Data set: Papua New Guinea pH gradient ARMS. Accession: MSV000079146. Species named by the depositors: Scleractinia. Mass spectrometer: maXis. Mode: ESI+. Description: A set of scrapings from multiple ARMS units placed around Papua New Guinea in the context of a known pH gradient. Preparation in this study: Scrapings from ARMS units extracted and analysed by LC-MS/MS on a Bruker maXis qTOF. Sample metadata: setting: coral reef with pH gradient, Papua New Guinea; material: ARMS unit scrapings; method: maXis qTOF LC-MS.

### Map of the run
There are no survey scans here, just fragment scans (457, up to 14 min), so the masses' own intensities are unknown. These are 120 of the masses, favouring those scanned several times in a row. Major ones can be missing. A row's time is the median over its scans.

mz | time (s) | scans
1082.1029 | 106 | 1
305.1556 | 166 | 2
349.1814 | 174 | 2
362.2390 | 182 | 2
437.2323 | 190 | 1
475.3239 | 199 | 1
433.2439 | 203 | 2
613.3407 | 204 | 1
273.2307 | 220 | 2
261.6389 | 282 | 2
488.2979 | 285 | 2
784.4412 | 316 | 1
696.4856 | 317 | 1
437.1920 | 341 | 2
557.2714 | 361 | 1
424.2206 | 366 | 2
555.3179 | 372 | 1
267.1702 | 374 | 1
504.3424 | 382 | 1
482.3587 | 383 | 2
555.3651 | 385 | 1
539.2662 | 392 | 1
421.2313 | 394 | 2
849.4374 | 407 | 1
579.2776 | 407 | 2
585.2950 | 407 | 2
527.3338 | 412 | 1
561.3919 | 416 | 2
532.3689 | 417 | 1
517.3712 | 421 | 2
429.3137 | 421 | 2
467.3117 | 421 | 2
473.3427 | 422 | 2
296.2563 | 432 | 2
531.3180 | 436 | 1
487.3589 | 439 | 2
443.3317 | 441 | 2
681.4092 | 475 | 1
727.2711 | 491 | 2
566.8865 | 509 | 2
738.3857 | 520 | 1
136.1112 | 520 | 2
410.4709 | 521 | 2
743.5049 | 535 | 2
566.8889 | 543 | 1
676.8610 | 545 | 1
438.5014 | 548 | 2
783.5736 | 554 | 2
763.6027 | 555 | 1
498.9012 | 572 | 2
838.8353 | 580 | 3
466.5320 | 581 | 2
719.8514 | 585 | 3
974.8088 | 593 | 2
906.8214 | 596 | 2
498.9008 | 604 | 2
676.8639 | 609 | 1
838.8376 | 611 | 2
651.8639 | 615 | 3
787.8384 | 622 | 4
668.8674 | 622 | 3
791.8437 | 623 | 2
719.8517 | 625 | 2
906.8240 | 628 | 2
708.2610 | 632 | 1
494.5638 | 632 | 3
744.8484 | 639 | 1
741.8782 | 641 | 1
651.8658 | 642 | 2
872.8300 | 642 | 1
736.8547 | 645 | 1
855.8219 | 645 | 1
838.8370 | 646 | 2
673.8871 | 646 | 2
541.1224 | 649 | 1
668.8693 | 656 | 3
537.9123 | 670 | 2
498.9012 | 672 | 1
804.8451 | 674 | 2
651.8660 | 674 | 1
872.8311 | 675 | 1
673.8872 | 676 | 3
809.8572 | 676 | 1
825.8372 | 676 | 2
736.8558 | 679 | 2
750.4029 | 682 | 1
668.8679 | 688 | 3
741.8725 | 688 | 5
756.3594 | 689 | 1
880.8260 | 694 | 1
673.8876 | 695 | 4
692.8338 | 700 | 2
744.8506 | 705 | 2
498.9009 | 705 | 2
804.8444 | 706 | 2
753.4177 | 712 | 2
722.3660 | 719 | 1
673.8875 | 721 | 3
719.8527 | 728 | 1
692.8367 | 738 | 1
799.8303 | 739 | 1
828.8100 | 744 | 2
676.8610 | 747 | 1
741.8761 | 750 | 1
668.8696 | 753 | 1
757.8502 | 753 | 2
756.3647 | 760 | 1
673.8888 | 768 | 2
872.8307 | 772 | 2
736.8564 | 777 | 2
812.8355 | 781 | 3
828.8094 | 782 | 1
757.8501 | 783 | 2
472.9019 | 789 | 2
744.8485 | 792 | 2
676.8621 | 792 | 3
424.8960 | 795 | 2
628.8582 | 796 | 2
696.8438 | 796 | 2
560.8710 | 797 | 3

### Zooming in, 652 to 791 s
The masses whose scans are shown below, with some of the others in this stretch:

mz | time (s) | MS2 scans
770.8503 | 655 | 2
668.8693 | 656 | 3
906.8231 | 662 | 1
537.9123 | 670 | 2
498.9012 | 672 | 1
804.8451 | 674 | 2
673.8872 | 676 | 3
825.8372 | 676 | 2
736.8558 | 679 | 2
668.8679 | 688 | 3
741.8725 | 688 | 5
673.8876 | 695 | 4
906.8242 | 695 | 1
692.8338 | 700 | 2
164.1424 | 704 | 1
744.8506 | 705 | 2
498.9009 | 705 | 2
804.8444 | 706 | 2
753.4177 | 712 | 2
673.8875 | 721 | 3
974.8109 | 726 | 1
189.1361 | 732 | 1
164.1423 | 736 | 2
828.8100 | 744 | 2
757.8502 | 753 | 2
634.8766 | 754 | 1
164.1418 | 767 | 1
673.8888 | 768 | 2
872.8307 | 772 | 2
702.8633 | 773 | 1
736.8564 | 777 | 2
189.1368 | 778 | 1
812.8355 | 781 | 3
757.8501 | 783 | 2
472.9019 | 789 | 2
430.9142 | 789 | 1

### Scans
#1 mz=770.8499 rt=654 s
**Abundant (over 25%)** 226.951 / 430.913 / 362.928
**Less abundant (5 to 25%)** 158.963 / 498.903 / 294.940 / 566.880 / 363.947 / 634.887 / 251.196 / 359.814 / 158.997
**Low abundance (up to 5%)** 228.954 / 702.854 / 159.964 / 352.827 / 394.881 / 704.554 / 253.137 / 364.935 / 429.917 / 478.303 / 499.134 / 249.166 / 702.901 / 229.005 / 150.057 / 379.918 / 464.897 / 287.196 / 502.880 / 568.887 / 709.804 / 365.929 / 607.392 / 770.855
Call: Reads as salt cluster ion.

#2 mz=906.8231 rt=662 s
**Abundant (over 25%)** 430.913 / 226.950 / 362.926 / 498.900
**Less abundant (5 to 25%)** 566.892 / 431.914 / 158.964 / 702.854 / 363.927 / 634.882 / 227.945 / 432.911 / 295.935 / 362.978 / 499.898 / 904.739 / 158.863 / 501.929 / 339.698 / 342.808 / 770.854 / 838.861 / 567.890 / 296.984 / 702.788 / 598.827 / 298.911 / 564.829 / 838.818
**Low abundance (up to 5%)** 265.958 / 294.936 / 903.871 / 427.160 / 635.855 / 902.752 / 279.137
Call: Reads as salt cluster ion.

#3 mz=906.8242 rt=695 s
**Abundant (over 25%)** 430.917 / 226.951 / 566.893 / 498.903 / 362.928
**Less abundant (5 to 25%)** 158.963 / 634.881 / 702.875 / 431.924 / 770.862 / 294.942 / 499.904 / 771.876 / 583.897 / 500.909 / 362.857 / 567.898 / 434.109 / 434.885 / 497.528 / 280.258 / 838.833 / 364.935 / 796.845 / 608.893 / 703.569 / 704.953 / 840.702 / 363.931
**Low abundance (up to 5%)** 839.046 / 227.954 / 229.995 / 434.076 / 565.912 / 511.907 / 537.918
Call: Reads as salt cluster ion.

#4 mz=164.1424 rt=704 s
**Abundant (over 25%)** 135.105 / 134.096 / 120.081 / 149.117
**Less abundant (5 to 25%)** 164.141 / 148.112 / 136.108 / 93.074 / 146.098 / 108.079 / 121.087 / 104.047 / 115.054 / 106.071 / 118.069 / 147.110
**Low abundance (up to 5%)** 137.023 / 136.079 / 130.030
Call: Likely formula C11H17N ([M+H]+, ion C11H18N+). A better scan would help confirm this.
Fragment ions:
m/z 164.141 precursor
m/z 148.112 C10H14N+ loss of CH4
m/z 134.096 C9H12N+ loss of C2H6
m/z 120.081 C8H10N+ loss of C3H8
m/z 108.079 C7H10N+ loss of C4H8

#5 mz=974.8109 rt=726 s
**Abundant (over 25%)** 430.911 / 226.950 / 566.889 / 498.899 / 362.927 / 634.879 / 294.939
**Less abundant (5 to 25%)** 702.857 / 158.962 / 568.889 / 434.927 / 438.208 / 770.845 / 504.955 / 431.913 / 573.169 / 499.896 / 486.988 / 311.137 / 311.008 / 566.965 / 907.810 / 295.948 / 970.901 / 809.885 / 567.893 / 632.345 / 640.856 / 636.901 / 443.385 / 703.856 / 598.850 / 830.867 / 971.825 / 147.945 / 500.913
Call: Tentative composition C63H108NO6+. A better scan would help confirm this. Some main peaks are unassigned, so the spectrum may be mixed.

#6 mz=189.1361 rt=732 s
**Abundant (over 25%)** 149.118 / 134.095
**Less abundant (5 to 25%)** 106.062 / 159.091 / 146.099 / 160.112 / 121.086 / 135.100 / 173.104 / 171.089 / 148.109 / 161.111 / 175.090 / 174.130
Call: Likely formula C12H16N2 ([M+H]+, ion C12H17N2+).
Fragment ions:
m/z 160.112 C11H14N+ loss of CH3N
m/z 159.091 C10H11N2+ loss of C2H6
m/z 134.095 C9H12N+ loss of C3H5N

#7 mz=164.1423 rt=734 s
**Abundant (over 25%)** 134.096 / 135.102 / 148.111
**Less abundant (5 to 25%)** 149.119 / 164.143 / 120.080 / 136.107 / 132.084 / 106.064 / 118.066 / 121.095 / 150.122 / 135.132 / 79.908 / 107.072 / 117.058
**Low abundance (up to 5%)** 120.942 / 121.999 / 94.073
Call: Likely formula C11H17N ([M+H]+, ion C11H18N+). A better scan would help confirm this.
Fragment ions:
m/z 164.143 precursor
m/z 148.111 C10H14N+ loss of CH4
m/z 134.096 C9H12N+ loss of C2H6
m/z 120.080 C8H10N+ loss of C3H8
m/z 106.064 C7H8N+ loss of C4H10

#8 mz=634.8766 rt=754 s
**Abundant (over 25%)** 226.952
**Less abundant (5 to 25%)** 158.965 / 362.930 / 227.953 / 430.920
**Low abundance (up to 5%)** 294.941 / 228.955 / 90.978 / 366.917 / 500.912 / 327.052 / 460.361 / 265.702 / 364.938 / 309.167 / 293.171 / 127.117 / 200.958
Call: Reads as salt cluster ion.

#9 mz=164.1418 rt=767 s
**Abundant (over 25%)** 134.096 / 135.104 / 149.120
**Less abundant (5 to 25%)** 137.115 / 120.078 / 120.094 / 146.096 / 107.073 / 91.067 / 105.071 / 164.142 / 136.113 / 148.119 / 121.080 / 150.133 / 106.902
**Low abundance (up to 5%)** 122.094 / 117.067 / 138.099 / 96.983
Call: Likely formula C11H17N ([M+H]+, ion C11H18N+).
Possible structures (probability):
N-ethyl-N,2,6-trimethylaniline, CCN(C)c1c(C)cccc1C as [M+H]+ (6%)
ethyl-dimethyl-(3-methylphenyl)azanium, CC[N+](C)(C)c1cccc(C)c1 as [M]+ (4%)
other (90%)
Fragment ions:
m/z 164.142 precursor
m/z 136.113 C9H14N+ loss of C2H4
m/z 134.096 C9H12N+ loss of C2H6
m/z 122.094 C8H12N+ loss of C3H6
m/z 105.071 C8H9+ loss of C3H9N

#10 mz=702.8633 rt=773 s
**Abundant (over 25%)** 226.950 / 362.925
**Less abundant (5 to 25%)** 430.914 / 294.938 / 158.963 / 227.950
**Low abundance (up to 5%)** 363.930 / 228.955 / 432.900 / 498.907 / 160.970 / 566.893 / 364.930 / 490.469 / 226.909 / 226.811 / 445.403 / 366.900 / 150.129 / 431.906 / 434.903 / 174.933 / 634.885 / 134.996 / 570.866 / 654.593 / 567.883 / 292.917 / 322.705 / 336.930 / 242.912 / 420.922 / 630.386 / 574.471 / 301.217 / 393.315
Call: Reads as salt cluster ion. A better scan would help confirm this.

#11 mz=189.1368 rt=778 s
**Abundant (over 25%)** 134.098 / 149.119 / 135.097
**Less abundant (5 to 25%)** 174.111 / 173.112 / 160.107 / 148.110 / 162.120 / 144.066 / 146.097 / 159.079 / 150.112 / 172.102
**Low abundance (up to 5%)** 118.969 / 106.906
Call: Tentative composition C12H17N2+. A better scan would help confirm this. Some main peaks are unassigned, so the spectrum may be mixed.

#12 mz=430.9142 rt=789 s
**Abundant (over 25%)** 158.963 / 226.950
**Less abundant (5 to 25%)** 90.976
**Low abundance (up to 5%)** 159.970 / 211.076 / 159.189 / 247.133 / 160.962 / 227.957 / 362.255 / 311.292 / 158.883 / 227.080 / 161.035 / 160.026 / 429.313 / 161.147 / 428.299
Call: Reads as salt cluster ion.

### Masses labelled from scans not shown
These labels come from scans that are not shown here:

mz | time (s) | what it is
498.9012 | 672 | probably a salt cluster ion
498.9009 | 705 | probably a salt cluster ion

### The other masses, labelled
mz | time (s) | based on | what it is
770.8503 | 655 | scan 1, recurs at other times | probably a salt cluster ion (perhaps background, or a peak's tail)
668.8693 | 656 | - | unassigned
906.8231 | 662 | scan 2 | probably a salt cluster ion
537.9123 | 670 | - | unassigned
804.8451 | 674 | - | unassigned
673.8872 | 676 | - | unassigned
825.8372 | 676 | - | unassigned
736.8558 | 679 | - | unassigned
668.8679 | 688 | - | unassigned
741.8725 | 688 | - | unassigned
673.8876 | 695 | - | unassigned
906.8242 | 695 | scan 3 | probably a salt cluster ion
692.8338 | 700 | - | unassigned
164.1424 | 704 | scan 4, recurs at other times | probably C11H17N [M+H]+ (perhaps background, or a peak's tail)
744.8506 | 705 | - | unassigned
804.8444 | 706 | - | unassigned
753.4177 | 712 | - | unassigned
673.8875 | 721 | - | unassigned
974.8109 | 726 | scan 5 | tentatively C63H108NO6+ (the spectrum may be mixed)
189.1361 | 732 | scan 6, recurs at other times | probably C12H16N2 [M+H]+ (perhaps background, or a peak's tail)
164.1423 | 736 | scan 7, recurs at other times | probably C11H17N [M+H]+ (perhaps background, or a peak's tail)
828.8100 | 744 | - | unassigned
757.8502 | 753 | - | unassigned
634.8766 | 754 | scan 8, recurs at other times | probably a salt cluster ion (perhaps background, or a peak's tail)
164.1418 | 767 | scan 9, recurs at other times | probably C11H17N [M+H]+ (perhaps background, or a peak's tail)
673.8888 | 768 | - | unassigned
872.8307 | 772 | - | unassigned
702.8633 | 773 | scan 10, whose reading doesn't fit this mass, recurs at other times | unassigned (perhaps background, or a peak's tail)
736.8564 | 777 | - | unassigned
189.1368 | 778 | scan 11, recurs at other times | tentatively C12H17N2+ (the spectrum may be mixed) (perhaps background, or a peak's tail)
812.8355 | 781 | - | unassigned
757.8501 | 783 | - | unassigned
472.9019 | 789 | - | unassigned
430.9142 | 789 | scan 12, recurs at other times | probably a salt cluster ion (perhaps background, or a peak's tail)